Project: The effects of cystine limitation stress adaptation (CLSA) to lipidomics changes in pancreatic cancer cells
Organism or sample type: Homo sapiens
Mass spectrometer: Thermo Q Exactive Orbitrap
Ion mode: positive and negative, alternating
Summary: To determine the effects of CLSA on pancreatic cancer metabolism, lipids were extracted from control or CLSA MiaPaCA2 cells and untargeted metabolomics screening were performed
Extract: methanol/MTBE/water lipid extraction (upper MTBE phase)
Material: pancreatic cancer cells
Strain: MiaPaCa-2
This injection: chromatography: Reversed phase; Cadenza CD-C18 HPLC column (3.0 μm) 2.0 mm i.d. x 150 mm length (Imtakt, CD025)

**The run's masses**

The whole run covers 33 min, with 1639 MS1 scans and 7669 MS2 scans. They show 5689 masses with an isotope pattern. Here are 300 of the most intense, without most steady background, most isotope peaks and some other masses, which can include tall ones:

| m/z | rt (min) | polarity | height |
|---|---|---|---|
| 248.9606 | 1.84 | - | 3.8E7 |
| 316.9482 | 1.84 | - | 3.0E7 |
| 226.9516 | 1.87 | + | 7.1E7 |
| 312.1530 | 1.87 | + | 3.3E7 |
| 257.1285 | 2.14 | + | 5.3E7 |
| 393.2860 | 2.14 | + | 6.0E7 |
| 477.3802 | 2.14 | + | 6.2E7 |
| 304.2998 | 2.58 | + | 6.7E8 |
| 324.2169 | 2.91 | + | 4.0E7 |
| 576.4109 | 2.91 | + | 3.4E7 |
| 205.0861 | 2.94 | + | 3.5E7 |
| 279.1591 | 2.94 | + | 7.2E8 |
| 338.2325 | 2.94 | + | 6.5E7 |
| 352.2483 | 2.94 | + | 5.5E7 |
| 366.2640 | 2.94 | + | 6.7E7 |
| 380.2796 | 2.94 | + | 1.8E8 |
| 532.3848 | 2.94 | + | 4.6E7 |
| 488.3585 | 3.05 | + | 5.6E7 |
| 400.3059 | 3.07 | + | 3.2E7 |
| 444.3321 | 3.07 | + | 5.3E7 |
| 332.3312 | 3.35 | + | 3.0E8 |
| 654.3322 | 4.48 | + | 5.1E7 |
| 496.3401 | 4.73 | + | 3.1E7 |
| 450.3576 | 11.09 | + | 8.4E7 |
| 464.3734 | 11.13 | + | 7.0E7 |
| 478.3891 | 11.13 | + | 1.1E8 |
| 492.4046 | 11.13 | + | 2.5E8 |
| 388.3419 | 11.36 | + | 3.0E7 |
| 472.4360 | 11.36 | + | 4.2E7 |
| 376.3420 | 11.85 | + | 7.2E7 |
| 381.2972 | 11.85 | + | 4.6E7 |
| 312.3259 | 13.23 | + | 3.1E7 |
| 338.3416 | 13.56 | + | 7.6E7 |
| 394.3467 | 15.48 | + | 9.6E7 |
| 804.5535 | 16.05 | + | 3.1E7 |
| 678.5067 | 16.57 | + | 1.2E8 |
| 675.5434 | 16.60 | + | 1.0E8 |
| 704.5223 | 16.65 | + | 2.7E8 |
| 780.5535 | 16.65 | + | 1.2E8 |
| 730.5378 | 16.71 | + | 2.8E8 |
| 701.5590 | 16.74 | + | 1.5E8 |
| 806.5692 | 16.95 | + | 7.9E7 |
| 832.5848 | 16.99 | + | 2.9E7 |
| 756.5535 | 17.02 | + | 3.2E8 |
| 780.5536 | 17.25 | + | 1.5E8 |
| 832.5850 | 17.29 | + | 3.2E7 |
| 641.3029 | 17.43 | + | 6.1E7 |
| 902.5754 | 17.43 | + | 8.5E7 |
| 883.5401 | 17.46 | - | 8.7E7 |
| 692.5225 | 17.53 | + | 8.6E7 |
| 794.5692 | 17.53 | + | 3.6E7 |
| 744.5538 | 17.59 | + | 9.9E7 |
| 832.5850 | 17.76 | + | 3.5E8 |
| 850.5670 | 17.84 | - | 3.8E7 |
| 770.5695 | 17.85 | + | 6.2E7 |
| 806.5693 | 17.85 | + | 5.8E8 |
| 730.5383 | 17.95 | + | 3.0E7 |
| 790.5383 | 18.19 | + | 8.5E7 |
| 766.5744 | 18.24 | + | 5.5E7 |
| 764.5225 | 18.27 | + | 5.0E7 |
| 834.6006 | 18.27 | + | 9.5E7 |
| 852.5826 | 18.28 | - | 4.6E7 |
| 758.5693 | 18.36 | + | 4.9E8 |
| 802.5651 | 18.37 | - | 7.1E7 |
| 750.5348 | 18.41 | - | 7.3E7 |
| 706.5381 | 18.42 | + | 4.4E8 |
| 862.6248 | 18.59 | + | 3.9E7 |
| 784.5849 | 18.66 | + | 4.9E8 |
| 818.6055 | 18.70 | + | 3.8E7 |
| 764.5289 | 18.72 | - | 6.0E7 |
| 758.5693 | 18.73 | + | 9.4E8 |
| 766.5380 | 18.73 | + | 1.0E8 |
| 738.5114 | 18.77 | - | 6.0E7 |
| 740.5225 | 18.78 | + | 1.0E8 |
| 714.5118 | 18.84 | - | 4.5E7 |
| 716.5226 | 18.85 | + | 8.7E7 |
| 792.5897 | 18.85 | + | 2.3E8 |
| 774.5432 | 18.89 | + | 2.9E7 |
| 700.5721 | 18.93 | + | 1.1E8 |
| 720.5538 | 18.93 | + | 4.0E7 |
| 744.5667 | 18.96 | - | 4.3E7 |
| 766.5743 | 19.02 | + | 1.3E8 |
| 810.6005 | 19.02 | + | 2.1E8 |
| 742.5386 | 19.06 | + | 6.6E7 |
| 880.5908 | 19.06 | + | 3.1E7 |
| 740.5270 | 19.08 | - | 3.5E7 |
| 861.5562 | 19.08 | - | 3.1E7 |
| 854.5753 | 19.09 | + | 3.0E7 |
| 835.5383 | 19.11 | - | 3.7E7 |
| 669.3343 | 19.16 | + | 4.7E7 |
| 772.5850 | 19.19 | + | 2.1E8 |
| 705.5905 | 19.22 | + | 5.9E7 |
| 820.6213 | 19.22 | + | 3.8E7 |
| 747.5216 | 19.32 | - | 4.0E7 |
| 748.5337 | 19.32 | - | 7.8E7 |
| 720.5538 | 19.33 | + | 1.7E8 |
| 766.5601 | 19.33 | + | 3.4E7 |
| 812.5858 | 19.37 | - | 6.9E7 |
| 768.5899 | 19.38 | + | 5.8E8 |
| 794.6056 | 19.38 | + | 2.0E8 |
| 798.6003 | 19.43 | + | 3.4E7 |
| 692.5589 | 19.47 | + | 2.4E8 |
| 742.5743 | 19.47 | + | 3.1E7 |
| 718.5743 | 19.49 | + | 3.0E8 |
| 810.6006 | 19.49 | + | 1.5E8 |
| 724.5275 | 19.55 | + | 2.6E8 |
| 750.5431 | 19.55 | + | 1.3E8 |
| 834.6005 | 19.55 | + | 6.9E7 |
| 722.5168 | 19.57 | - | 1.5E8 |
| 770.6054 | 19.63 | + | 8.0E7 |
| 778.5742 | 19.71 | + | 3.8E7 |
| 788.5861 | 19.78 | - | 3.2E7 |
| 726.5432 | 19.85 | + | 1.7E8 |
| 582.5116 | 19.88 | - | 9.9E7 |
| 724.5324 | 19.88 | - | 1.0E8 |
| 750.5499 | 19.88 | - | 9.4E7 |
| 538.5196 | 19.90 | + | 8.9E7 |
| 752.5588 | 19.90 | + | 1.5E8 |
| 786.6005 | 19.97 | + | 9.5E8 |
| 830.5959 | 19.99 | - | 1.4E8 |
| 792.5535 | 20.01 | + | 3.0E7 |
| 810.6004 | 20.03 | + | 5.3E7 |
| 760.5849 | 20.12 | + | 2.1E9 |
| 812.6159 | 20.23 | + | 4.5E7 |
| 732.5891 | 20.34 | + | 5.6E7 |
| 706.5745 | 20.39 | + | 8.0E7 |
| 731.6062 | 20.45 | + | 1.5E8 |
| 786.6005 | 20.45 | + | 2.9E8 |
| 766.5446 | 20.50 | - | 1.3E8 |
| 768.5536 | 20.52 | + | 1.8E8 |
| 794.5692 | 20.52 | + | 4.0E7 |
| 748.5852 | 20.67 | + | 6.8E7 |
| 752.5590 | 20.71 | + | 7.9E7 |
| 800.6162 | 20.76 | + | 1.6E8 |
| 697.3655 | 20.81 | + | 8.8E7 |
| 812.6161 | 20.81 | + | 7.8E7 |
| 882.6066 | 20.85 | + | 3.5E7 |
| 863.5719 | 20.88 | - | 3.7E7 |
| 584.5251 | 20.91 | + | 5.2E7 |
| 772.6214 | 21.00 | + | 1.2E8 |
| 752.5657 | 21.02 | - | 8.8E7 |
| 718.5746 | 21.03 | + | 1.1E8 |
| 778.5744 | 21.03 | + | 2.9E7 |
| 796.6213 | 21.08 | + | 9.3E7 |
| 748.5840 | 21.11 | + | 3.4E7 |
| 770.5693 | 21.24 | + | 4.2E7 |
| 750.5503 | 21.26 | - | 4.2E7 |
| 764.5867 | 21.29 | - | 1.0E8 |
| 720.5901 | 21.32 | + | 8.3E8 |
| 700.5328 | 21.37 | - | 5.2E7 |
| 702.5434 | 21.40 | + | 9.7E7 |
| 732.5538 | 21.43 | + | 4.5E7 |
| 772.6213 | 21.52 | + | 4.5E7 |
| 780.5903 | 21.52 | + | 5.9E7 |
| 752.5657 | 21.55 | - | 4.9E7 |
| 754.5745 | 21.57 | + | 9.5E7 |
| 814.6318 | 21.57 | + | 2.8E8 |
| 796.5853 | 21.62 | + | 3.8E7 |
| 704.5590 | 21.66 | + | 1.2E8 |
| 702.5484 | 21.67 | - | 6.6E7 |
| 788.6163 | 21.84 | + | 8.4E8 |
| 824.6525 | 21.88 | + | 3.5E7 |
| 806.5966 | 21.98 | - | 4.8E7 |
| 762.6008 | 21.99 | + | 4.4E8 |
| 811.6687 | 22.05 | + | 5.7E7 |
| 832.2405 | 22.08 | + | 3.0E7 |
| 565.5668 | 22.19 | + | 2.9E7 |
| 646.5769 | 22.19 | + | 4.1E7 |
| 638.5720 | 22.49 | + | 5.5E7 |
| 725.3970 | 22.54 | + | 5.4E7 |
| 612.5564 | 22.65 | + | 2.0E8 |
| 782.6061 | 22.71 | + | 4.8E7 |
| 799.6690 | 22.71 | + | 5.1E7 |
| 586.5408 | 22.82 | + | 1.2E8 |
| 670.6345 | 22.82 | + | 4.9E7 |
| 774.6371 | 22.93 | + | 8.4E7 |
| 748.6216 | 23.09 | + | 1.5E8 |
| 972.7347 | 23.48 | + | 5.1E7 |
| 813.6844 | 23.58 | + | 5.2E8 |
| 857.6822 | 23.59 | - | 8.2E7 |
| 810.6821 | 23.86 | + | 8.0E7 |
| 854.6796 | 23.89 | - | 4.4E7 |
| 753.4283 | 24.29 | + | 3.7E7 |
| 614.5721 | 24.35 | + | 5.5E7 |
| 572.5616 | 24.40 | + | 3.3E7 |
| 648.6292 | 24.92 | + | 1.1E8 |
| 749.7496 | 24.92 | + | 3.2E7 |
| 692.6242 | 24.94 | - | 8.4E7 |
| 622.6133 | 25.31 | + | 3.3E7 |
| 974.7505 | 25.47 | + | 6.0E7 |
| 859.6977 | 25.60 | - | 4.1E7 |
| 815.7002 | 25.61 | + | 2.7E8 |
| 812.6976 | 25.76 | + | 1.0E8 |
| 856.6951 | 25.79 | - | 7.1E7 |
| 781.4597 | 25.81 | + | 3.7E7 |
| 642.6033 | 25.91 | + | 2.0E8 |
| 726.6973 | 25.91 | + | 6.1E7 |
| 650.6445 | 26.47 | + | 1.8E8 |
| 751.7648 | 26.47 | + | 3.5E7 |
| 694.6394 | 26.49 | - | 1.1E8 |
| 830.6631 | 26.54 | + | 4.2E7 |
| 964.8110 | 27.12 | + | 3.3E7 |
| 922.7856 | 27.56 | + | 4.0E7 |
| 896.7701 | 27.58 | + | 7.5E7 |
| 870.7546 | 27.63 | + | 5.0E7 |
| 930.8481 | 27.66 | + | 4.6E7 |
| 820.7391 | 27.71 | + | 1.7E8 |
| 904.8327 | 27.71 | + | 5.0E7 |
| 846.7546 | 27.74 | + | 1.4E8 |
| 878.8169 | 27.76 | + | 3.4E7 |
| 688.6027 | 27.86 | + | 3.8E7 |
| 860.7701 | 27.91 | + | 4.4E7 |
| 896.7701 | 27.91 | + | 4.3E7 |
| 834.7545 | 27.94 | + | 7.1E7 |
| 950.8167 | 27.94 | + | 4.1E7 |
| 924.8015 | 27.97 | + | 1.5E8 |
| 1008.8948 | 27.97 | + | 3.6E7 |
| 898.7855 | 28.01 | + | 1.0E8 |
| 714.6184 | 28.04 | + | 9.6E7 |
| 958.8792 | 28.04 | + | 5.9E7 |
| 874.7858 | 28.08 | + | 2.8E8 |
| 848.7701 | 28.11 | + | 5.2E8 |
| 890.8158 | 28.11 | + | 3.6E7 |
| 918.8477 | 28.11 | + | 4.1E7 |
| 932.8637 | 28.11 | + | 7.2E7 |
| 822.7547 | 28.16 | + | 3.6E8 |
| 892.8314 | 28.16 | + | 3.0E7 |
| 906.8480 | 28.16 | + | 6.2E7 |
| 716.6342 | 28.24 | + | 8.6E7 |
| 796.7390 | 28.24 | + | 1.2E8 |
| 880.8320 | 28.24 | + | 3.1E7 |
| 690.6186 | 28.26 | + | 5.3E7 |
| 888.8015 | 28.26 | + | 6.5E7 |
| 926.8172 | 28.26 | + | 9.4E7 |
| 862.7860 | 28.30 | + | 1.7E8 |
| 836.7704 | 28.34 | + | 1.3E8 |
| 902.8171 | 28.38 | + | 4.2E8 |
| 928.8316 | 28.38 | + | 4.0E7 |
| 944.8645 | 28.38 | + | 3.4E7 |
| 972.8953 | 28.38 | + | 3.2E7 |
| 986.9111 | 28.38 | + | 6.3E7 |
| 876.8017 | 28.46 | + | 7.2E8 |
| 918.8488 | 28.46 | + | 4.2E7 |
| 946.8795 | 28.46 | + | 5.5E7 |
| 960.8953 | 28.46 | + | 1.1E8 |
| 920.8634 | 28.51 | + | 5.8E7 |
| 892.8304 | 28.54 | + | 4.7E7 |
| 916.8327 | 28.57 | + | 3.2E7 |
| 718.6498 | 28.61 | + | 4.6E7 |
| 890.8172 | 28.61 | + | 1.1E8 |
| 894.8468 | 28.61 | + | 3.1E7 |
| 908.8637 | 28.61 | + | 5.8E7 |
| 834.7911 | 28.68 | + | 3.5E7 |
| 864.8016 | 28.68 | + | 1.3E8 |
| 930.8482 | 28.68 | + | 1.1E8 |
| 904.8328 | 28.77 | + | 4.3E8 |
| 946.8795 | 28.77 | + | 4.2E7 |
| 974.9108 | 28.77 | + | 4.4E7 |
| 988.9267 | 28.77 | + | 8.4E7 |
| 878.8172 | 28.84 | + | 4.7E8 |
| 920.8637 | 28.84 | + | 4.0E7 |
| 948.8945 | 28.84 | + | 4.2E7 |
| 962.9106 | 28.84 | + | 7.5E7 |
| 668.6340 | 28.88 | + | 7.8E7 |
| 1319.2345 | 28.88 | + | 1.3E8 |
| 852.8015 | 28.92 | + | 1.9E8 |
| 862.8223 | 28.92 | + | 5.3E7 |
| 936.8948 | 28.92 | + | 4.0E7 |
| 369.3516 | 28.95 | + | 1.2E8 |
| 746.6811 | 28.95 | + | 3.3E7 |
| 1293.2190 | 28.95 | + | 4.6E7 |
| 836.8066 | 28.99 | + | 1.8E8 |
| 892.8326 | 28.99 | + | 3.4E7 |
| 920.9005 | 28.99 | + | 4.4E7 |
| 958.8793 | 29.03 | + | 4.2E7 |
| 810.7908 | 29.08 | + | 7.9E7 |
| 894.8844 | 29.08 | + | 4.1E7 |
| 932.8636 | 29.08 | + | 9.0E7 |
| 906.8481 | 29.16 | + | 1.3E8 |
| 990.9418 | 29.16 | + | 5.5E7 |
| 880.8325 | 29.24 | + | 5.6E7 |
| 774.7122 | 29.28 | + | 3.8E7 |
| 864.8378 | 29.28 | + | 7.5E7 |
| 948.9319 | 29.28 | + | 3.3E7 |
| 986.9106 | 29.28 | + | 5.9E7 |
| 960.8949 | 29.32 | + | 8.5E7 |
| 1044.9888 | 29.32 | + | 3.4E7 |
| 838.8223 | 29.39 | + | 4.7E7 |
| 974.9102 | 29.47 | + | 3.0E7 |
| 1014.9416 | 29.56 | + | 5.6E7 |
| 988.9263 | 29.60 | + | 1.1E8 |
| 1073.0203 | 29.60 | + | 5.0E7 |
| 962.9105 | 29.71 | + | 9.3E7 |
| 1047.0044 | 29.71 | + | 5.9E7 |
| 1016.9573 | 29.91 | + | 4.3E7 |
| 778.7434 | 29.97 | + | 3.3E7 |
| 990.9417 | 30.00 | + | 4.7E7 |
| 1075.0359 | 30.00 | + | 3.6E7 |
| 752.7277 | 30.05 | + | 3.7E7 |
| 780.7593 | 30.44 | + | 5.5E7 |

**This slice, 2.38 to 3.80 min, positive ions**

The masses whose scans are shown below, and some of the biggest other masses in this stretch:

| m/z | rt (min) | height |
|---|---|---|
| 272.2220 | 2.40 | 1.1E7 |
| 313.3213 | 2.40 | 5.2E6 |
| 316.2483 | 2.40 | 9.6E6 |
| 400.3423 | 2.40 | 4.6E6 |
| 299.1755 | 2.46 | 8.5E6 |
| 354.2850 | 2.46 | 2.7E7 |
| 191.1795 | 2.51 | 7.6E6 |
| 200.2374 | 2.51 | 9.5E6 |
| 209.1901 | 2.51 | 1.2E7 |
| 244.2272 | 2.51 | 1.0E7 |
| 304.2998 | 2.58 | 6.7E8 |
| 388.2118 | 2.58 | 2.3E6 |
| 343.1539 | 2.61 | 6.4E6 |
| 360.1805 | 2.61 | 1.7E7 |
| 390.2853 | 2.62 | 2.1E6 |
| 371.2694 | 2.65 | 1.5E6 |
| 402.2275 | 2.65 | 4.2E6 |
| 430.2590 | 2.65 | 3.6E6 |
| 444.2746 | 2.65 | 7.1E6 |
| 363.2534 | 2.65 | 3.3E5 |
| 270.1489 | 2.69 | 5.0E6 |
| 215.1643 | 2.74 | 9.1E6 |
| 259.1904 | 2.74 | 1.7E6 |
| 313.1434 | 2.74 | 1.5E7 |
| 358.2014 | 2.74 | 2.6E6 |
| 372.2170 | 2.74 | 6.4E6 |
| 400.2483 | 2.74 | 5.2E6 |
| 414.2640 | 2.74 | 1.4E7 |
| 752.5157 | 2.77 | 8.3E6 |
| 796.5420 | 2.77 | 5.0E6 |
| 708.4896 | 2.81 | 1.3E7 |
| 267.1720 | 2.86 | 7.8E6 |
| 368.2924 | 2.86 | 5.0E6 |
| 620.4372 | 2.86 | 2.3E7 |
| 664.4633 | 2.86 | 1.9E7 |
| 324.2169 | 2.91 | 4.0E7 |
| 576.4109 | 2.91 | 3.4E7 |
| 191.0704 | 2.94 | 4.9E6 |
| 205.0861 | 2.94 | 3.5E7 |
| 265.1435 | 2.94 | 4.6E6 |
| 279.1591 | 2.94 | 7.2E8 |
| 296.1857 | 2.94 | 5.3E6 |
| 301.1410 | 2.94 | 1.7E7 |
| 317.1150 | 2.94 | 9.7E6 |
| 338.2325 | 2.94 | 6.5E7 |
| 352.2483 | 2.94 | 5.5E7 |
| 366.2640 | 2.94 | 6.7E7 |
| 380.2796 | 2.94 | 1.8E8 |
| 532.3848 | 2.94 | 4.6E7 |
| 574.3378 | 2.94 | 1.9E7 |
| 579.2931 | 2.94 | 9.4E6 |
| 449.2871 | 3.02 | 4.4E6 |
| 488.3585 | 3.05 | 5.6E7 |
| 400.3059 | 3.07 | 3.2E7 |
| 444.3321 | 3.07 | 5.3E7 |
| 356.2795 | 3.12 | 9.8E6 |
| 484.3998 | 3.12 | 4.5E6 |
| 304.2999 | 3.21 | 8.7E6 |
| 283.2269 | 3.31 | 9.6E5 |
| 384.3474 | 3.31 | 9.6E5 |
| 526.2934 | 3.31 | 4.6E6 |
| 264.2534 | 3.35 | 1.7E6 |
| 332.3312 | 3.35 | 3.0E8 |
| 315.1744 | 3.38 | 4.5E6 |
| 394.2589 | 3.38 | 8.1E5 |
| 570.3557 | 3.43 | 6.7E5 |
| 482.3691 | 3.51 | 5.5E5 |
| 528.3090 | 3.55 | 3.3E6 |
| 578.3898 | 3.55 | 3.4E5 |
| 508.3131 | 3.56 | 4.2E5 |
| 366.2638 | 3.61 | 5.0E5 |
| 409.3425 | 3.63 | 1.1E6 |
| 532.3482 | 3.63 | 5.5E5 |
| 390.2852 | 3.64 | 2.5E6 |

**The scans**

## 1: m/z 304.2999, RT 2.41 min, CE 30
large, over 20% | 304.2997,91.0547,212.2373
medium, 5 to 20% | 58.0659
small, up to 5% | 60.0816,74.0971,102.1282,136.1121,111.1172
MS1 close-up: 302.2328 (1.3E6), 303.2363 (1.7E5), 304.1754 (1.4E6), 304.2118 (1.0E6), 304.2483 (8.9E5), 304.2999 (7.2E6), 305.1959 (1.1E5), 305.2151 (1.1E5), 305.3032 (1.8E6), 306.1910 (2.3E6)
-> Benzododecinium, CCCCCCCCCCCC[N+](C)(C)Cc1ccccc1 or a close isomer (C21H38N, [M]+). (p = 0.95). Likely class: Benzene and substituted derivatives.
Peaks:
  304.2997 precursor
  212.2373 C14H30N+ loss of C7H8
  91.0547 C7H7+
  60.0816 C3H10N+
  58.0659 C3H8N+
Chance of each structure for C21H38N [M]+:
  Benzododecinium, CCCCCCCCCCCC[N+](C)(C)Cc1ccccc1: 0.48
  something else: 0.52

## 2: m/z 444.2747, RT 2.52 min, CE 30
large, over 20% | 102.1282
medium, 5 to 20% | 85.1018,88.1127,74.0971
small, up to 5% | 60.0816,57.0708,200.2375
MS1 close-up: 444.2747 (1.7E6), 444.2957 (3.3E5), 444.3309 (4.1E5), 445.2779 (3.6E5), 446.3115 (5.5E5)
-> Formula only (level 4): ion C26H38NO5+; adduct uncertain.
Peaks:
  102.1282 C6H16N+
  88.1127 C5H14N+
  85.1018 C6H13+
  74.0971 C4H12N+

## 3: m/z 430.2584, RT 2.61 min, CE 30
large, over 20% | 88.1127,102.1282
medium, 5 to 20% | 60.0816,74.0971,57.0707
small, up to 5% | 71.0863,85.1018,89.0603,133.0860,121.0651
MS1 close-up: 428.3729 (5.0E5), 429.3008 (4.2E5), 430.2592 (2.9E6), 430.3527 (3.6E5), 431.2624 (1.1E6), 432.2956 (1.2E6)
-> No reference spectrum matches. Tentative formulas, best first: C25H36NO5+ 0.90. If C25H36NO5+: assigned product ions: 102.1282 C6H16N+, 88.1127 C5H14N+, 74.0971 C4H12N+, 71.0863 C5H11+, 60.0816 C3H10N+, 57.0707 C4H9+.

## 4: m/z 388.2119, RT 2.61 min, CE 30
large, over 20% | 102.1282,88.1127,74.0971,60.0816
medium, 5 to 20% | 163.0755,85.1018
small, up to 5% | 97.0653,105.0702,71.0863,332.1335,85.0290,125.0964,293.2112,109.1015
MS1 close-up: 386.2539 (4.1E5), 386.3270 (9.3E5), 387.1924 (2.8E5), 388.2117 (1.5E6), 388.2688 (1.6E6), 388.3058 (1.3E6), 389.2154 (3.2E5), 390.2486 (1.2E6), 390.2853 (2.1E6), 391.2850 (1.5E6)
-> Ion formula probably C22H30NO5+. (p = 0.55) The spectrum may be mixed.
Peaks:
  163.0755 C10H11O2+
  105.0702 C8H9+
  102.1282 C6H16N+
  97.0653 C6H9O+
  88.1127 C5H14N+
  85.1018 C6H13+
  74.0971 C4H12N+
  71.0863 C5H11+
  60.0816 C3H10N+

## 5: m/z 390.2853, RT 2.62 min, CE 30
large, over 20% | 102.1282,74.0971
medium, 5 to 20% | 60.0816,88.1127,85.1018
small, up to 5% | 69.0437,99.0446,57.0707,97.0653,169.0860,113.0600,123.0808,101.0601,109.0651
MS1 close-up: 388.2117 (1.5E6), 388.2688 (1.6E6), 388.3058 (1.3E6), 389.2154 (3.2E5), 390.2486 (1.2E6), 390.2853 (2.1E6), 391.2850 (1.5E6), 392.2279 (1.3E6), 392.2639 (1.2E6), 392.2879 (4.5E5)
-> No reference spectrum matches. No formula scored well. Low-mass fragments fit 102.1282 C6H16N+, 88.1127 C5H14N+, 85.1018 C6H13+, 74.0971 C4H12N+, 60.0816 C3H10N+.

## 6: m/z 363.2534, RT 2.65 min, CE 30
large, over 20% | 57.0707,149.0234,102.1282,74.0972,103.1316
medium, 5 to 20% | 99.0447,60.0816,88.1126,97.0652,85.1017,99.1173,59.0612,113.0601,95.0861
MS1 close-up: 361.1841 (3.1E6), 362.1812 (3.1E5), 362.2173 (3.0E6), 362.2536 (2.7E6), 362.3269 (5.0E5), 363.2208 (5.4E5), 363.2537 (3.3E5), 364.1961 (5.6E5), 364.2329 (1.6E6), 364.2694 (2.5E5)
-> Ion formula probably C22H35O4+. This ion alone may not settle the call. (p = 0.69) The spectrum may be mixed.
Peaks:
  149.0234 C8H5O3+
  113.0601 C6H9O2+
  99.1173 C7H15+
  99.0447 C5H7O2+
  97.0652 C6H9O+
  95.0861 C7H11+
  85.1017 C6H13+
  57.0707 C4H9+

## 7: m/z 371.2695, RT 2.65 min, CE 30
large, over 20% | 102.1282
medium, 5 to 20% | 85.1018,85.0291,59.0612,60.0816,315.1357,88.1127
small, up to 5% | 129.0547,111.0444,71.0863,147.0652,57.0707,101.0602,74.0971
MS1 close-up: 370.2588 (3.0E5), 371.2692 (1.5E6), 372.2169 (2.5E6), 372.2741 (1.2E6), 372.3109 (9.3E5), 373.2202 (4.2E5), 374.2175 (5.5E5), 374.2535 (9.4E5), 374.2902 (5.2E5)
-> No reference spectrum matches. No formula scored well. Low-mass fragments fit 102.1282 C6H16N+, 88.1127 C5H14N+, 85.1018 C6H13+, 85.0291 C4H5O2+, 60.0816 C3H10N+, 59.0612 C2H7N2+.

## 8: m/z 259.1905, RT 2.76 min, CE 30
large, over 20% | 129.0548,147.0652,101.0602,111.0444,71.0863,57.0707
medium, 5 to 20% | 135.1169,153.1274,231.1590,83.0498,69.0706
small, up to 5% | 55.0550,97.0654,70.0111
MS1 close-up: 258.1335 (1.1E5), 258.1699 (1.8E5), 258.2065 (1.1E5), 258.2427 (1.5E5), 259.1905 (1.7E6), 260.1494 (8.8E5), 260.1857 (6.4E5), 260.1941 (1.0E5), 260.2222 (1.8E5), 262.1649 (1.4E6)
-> Likely Mono(2-ethylhexyl) adipate, CCCCC(CC)COC(=O)CCCCC(=O)O or a close isomer (C14H26O4, [M+H]+). (p = 0.81). Likely class: Fatty Acyls.
Peaks:
  231.1590 C12H23O4+ loss of C2H4
  153.1274 C10H17O+
  147.0652 C6H11O4+
  135.1169 C10H15+
  129.0548 C6H9O3+
  111.0444 C6H7O2+
  101.0602 C5H9O2+
  97.0654 C6H9O+
  83.0498 C5H7O+
  71.0863 C5H11+
  69.0706 C5H9+
  57.0707 C4H9+
  55.0550 C4H7+
Chance of each structure for C14H26O4 [M+H]+:
  Mono(2-ethylhexyl) adipate, CCCCC(CC)COC(=O)CCCCC(=O)O: 0.40
  Diisobutyl adipate, CC(C)COC(=O)CCCCC(=O)OCC(C)C: 0.04
  something else: 0.56

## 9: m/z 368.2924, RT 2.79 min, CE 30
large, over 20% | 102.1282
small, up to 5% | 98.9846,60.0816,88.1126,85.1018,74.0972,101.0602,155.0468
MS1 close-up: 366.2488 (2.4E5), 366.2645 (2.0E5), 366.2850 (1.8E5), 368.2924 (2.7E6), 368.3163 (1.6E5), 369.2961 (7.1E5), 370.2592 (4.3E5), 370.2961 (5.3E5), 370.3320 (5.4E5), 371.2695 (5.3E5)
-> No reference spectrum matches. Tentative formulas, best first: C18H43NO4P+ 0.23. Low-mass fragments fit 102.1282 C6H16N+.

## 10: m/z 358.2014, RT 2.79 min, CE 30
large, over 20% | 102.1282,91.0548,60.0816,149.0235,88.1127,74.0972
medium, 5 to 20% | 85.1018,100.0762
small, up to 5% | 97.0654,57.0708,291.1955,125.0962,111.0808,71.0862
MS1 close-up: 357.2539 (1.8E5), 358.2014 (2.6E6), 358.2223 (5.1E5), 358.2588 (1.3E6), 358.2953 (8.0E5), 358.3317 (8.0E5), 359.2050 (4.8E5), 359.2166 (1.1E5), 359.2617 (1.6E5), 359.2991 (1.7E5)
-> Ion formula probably C21H28NO4+. (p = 0.80) The spectrum may be mixed.
Peaks:
  149.0235 C8H5O3+
  102.1282 C6H16N+
  100.0762 C5H10NO+
  97.0654 C6H9O+
  91.0548 C7H7+
  88.1127 C5H14N+
  85.1018 C6H13+
  74.0972 C4H12N+
  60.0816 C3H10N+
  57.0708 C4H9+

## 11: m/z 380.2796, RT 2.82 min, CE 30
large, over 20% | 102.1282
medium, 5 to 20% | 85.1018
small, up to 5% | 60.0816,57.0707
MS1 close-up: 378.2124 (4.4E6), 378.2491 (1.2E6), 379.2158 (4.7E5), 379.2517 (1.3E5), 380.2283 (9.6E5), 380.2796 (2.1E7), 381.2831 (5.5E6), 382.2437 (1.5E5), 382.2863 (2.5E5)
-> Ion formula probably C22H38NO4+. (p = 0.86).
Peaks:
  102.1282 C6H16N+
  85.1018 C6H13+

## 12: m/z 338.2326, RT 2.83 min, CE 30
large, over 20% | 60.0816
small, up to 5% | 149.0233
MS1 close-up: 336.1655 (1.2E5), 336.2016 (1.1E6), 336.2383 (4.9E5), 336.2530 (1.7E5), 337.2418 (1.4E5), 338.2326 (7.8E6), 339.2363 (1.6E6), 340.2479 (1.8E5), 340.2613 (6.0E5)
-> Ion formula probably C19H32NO4+. (p = 0.54).
Peaks:
  60.0816 C3H10N+

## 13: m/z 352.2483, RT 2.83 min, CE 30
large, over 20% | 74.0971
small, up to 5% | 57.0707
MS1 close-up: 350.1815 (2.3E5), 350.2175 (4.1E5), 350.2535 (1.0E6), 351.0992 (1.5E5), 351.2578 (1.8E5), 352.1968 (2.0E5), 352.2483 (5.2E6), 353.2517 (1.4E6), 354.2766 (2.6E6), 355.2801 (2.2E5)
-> Ion formula probably C20H34NO4+. (p = 0.81).
Peaks:
  74.0971 C4H12N+

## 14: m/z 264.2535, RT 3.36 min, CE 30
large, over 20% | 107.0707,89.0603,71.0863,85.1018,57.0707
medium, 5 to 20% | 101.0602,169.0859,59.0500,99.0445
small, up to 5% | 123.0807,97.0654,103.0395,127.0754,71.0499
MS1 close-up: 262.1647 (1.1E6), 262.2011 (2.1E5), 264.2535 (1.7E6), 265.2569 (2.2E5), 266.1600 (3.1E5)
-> Likely formula C14H30O3 ([M+NH4]+, ion C14H34NO3+). (p = 0.94).
Peaks:
  107.0707 C4H11O3+
  101.0602 C5H9O2+
  97.0654 C6H9O+
  85.1018 C6H13+
  71.0863 C5H11+
  59.0500 C3H7O+
  57.0707 C4H9+
Chance of each structure for C14H30O3 [M+NH4]+:
  2-(2-decoxyethoxy)ethanol, CCCCCCCCCCOCCOCCO: 0.24
  2-[2-(8-methylnonoxy)ethoxy]ethanol, CC(C)CCCCCCCOCCOCCO: 0.08
  2-[2-(7-methylnonoxy)ethoxy]ethanol, CCC(C)CCCCCCOCCOCCO: 0.04
  something else: 0.64

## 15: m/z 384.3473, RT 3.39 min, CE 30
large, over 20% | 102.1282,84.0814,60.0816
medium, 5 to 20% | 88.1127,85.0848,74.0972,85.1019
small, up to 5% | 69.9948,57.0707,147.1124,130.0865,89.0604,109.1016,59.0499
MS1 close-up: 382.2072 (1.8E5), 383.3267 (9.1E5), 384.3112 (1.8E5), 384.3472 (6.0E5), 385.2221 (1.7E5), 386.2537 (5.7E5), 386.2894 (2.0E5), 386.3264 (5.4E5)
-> Ion formula probably C23H46NO3+. (p = 0.80).
Peaks:
  102.1282 C6H16N+
  88.1127 C5H14N+
  85.1019 C6H13+
  84.0814 C5H10N+
  74.0972 C4H12N+
  60.0816 C3H10N+

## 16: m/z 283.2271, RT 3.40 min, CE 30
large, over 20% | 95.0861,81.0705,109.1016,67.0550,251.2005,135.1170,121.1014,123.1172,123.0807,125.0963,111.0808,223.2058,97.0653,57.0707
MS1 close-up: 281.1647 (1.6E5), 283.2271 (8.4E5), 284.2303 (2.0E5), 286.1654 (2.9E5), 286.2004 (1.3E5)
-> Ion formula C17H31O3+; adduct and structure open. (p = 0.99).
Peaks:
  251.2005 C16H27O2+ loss of CH4O
  223.2058 C15H27O+ loss of C2H4O2
  135.1170 C10H15+
  125.0963 C8H13O+
  123.1172 C9H15+
  123.0807 C8H11O+
  121.1014 C9H13+
  111.0808 C7H11O+
  109.1016 C8H13+
  97.0653 C6H9O+
  95.0861 C7H11+
  81.0705 C6H9+
  67.0550 C5H7+
  57.0707 C4H9+

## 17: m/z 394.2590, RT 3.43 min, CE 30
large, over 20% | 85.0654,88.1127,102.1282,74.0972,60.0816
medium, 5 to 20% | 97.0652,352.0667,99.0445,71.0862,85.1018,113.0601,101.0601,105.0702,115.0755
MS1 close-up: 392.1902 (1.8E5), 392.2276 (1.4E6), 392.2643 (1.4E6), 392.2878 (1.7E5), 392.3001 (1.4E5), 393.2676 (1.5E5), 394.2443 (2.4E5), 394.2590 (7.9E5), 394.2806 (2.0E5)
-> Ion formula C22H36NO5+; adduct and structure open. (p = 0.90).
Peaks:
  115.0755 C6H11O2+
  113.0601 C6H9O2+
  105.0702 C8H9+
  101.0601 C5H9O2+
  99.0445 C5H7O2+
  97.0652 C6H9O+
  85.1018 C6H13+
  85.0654 C5H9O+
  71.0862 C5H11+

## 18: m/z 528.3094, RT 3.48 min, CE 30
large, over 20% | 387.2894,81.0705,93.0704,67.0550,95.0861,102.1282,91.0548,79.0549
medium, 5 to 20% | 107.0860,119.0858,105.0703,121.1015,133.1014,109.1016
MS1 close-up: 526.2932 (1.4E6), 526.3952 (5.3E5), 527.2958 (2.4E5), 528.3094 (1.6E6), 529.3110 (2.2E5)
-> LPE 22:5, C27H46NO7P, [M+H]+; lysophosphatidylethanolamine by its class-specific fragments. The chain is known only by its carbons and double bonds.
Peaks:
  387.2894 C25H39O3+
  133.1014 C10H13+
  121.1015 C9H13+
  119.0858 C9H11+
  109.1016 C8H13+
  107.0860 C8H11+
  105.0703 C8H9+
  102.1282 C6H16N+
  95.0861 C7H11+
  93.0704 C7H9+
  91.0548 C7H7+
  81.0705 C6H9+
  79.0549 C6H7+
  67.0550 C5H7+

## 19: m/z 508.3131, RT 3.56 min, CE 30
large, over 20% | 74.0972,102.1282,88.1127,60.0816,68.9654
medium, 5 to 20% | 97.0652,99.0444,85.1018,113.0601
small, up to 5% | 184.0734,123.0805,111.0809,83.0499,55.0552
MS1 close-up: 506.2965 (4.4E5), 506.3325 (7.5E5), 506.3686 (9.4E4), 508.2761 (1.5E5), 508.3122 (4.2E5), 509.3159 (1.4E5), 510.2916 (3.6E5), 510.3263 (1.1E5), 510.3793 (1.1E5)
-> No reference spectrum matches. Tentative formulas, best first: C24H46NO10+ 0.42. Low-mass fragments fit 113.0601 C6H9O2+, 102.1282 C6H16N+, 99.0444 C5H7O2+, 97.0652 C6H9O+, 88.1127 C5H14N+, 85.1018 C6H13+, 74.0972 C4H12N+, 60.0816 C3H10N+.

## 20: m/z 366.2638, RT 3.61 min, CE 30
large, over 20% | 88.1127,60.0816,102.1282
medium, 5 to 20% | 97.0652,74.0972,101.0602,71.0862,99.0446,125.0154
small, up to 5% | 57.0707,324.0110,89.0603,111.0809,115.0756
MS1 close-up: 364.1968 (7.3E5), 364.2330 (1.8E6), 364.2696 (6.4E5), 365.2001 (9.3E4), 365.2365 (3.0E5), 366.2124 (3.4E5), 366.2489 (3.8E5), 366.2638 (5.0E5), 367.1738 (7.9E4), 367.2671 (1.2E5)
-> Ion formula probably C21H36NO4+. This ion alone may not settle the call. (p = 0.76) The spectrum may be mixed.
Peaks:
  102.1282 C6H16N+
  101.0602 C5H9O2+
  99.0446 C5H7O2+
  97.0652 C6H9O+
  88.1127 C5H14N+
  74.0972 C4H12N+
  71.0862 C5H11+
  60.0816 C3H10N+

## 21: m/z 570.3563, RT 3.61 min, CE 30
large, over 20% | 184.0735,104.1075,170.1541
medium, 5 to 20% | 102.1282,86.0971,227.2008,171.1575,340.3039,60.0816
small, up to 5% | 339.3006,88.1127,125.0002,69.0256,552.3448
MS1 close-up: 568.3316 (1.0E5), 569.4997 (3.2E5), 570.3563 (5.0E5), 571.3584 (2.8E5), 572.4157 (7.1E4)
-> Fragments are those of a lysophosphatidylcholine. Mass fits LPC 22:5, C30H52NO7P, as [M+H]+. The chain is known only by its carbons and double bonds.
Peaks:
  227.2008 C14H27O2+
  184.0735 C5H15NO4P+
  170.1541 C10H20NO+
  104.1075 C5H14NO+
  102.1282 C6H16N+
  86.0971 C5H12N+
  60.0816 C3H10N+

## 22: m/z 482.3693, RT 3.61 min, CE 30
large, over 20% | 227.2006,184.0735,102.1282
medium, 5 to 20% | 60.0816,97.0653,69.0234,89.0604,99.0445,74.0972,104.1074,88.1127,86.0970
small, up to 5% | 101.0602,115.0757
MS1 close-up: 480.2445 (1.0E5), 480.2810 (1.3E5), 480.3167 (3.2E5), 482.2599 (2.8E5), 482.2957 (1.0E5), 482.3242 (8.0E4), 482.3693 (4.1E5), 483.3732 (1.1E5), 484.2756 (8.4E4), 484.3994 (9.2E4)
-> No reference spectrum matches. No formula scored well. Low-mass fragments fit 104.1074 C5H14NO+, 102.1282 C6H16N+, 99.0445 C5H7O2+, 97.0653 C6H9O+, 89.0604 C4H9O2+, 88.1127 C5H14N+, 86.0970 C5H12N+, 74.0972 C4H12N+, 60.0816 C3H10N+. The spectrum may be mixed.

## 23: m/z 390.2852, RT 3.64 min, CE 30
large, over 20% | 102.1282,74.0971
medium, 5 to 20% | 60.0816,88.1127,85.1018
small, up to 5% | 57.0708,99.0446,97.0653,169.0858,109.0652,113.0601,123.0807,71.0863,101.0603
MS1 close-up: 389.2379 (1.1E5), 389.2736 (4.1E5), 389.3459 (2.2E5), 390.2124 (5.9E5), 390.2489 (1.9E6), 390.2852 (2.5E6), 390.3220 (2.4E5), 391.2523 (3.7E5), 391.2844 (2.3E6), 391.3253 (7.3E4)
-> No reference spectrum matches. Tentative formulas, best first: C20H40NO6+ 0.90. If C20H40NO6+: assigned product ions: 102.1282 C6H16N+, 88.1127 C5H14N+, 85.1018 C6H13+, 74.0971 C4H12N+, 60.0816 C3H10N+. The spectrum may be mixed.

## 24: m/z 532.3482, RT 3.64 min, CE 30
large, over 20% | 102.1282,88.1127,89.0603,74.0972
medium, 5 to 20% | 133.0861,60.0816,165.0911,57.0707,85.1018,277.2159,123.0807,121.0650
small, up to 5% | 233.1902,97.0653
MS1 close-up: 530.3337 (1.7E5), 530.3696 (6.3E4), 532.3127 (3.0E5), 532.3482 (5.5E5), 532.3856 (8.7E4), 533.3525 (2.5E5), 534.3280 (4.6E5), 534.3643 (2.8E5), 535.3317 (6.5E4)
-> Ion formula probably C27H50NO9+. The call may need more than this one scan. (p = 0.54).
Peaks:
  277.2159 C18H29O2+
  165.0911 C10H13O2+
  133.0861 C6H13O3+
  123.0807 C8H11O+
  121.0650 C8H9O+
  89.0603 C4H9O2+
  85.1018 C6H13+
  57.0707 C4H9+

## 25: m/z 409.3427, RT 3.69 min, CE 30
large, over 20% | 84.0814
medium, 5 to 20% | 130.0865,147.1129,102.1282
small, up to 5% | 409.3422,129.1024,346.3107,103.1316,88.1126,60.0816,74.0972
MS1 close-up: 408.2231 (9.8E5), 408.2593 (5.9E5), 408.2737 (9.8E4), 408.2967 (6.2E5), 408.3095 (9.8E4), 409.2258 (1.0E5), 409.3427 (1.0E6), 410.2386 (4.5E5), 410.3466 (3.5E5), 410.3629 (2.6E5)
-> Likely formula C24H44N2O3 ([M+H]+, ion C24H45N2O3+). (p = 0.99). Likely class: Carboxylic acids and derivatives.
Peaks:
  409.3422 precursor
  147.1129 C6H15N2O2+
  130.0865 C6H12NO2+
  102.1282 C6H16N+
  84.0814 C5H10N+

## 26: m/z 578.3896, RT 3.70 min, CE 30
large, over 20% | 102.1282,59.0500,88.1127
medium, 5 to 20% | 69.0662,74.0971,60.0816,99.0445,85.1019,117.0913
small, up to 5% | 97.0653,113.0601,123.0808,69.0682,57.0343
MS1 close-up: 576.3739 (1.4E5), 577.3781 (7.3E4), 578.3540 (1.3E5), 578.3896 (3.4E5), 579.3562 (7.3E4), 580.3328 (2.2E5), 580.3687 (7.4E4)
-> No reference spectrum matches. Tentative formulas, best first: C29H56NO10+ 0.49. Low-mass fragments fit 117.0913 C6H13O2+, 102.1282 C6H16N+, 99.0445 C5H7O2+, 88.1127 C5H14N+, 85.1019 C6H13+, 74.0971 C4H12N+, 60.0816 C3H10N+, 59.0500 C3H7O+.

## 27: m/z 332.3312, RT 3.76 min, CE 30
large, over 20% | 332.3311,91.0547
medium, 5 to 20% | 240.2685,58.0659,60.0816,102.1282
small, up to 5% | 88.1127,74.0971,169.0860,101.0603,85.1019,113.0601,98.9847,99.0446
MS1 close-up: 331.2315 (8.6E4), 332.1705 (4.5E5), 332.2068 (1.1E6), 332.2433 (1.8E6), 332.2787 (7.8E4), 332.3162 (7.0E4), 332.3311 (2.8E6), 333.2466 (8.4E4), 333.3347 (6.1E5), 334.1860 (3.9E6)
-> Benzyl-dimethyl-tetradecylammonium, CCCCCCCCCCCCCC[N+](C)(C)Cc1ccccc1 or a close isomer (C23H42N, [M]+). (p = 0.92). Likely class: Benzene and substituted derivatives.
Peaks:
  332.3311 precursor
  240.2685 C16H34N+ loss of C7H8
  102.1282 C6H16N+
  91.0547 C7H7+
  88.1127 C5H14N+
  74.0971 C4H12N+
  60.0816 C3H10N+
  58.0659 C3H8N+
Chance of each structure for C23H42N [M]+:
  Benzyl-dimethyl-tetradecylammonium, CCCCCCCCCCCCCC[N+](C)(C)Cc1ccccc1: 0.46
  something else: 0.54

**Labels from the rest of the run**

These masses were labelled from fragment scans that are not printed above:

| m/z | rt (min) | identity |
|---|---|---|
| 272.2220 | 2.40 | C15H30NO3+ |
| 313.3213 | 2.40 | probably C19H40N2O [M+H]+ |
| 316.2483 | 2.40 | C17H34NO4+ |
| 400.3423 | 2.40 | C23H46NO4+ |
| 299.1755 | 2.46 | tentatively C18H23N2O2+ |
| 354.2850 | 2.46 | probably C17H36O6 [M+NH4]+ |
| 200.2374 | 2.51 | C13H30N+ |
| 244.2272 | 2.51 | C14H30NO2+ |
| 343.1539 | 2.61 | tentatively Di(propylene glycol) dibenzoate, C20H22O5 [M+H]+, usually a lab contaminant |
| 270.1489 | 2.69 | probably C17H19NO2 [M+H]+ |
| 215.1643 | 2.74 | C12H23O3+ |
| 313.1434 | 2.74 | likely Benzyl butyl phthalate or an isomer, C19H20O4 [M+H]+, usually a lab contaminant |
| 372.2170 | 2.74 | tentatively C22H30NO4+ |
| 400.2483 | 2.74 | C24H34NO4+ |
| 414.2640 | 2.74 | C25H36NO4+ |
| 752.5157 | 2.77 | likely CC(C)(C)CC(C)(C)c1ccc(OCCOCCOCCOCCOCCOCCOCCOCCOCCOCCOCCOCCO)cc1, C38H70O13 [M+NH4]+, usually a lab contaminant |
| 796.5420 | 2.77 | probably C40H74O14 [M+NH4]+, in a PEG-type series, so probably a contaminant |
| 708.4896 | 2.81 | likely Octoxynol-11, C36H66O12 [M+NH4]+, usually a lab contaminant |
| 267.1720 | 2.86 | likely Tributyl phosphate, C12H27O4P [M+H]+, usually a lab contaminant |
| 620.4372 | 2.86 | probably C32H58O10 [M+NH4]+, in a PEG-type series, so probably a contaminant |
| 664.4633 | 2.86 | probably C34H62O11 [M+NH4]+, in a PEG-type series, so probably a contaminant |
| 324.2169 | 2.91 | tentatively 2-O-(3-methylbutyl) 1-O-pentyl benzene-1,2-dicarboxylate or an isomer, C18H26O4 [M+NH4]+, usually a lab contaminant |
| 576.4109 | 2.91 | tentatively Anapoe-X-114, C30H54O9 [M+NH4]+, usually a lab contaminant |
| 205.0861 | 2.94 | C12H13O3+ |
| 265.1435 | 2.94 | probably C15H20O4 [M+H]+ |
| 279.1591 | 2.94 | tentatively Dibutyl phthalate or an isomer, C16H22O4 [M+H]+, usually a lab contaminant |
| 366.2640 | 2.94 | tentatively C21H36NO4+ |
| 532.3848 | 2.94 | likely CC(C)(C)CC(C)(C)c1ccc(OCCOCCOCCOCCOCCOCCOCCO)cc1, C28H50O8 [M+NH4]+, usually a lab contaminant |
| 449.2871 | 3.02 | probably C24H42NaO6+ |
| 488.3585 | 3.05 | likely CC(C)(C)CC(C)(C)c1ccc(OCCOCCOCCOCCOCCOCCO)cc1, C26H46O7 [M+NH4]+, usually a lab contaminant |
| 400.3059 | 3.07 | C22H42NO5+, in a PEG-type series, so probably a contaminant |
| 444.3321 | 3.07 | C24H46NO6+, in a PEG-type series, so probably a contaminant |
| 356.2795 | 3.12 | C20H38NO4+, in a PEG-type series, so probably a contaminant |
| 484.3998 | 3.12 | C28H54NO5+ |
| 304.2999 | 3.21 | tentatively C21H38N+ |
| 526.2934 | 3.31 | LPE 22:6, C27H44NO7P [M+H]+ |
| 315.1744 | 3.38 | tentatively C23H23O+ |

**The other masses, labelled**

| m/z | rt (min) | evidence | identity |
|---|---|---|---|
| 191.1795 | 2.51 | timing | probably [M+H-2H2O]+ of the molecule that gives 244.2272 (C14H26O2) |
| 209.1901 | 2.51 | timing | probably [M+H-H2O]+ of the molecule that gives 244.2272 (C14H26O2) |
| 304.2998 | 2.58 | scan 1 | Benzododecinium or an isomer, C21H38N [M]+, usually a lab contaminant |
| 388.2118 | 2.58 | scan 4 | tentatively C22H30NO5+ (the spectrum may be mixed) |
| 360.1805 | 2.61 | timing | probably [M+NH4]+ of the molecule that gives 343.1539 (tentatively Di(propylene glycol) dibenzoate), usually a lab contaminant |
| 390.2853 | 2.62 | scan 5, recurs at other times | no label (perhaps background, or a peak's tail) |
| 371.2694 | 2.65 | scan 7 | no label |
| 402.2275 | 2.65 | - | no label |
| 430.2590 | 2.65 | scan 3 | no label |
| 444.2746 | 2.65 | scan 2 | C26H38NO5+ |
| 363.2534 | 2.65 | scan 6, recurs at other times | tentatively C22H35O4+ (the spectrum may be mixed) (perhaps background, or a peak's tail) |
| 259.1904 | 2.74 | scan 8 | likely Mono(2-ethylhexyl) adipate or an isomer, C14H26O4 [M+H]+, usually a lab contaminant |
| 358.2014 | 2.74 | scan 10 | tentatively C21H28NO4+ (the spectrum may be mixed) |
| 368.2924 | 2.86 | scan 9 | no label |
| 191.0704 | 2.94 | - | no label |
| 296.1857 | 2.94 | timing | probably [M+NH4]+ of the molecule that gives 279.1591 (tentatively Dibutyl phthalate or an isomer), usually a lab contaminant |
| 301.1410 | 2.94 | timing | probably [M+Na]+ of the molecule that gives 279.1591 (tentatively Dibutyl phthalate or an isomer), usually a lab contaminant |
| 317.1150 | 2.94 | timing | probably [M+K]+ of the molecule that gives 279.1591 (tentatively Dibutyl phthalate or an isomer), usually a lab contaminant |
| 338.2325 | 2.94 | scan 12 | tentatively C19H32NO4+ |
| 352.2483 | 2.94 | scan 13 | tentatively C20H34NO4+ |
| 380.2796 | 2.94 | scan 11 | tentatively C22H38NO4+ |
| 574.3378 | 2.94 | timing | probably [2M+NH4]+ of the molecule that gives 279.1591 (tentatively Dibutyl phthalate or an isomer), usually a lab contaminant |
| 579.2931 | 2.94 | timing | probably [2M+Na]+ of the molecule that gives 279.1591 (tentatively Dibutyl phthalate or an isomer), usually a lab contaminant |
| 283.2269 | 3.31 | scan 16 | C17H31O3+ |
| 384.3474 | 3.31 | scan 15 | tentatively C23H46NO3+ |
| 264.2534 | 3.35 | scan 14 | probably C14H30O3 [M+NH4]+ |
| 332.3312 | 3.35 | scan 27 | Benzyl-dimethyl-tetradecylammonium or an isomer, C23H42N [M]+, usually a lab contaminant |
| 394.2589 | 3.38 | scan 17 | C22H36NO5+ |
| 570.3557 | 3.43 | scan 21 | LPC 22:5, C30H52NO7P [M+H]+ |
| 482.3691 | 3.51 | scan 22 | no label |
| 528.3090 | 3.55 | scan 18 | LPE 22:5, C27H46NO7P [M+H]+ |
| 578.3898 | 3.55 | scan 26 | no label |
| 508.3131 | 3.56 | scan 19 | no label |
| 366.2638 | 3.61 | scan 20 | tentatively C21H36NO4+ (the spectrum may be mixed) |
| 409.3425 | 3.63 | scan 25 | probably C24H44N2O3 [M+H]+ |
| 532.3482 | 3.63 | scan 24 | tentatively C27H50NO9+ |
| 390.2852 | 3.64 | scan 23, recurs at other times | no label (perhaps background, or a peak's tail) |

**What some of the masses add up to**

- At 2.51 min, 3 masses probably come from one molecule, C14H26O2: 244.2272 [M+NH4]+, 209.1901 [M+H-H2O]+ and 191.1795 [M+H-2H2O]+.
- At 2.61 min, 2 masses probably come from one molecule, tentatively Di(propylene glycol) dibenzoate (C20H22O5), usually a lab contaminant: 343.1539 [M+H]+ and 360.1805 [M+NH4]+.
- At 2.94 min, 6 masses probably come from one molecule, tentatively Dibutyl phthalate or an isomer (C16H22O4), usually a lab contaminant: 279.1591 [M+H]+, 301.1410 [M+Na]+, 296.1857 [M+NH4]+, 317.1150 [M+K]+, 579.2931 [2M+Na]+ and 574.3378 [2M+NH4]+.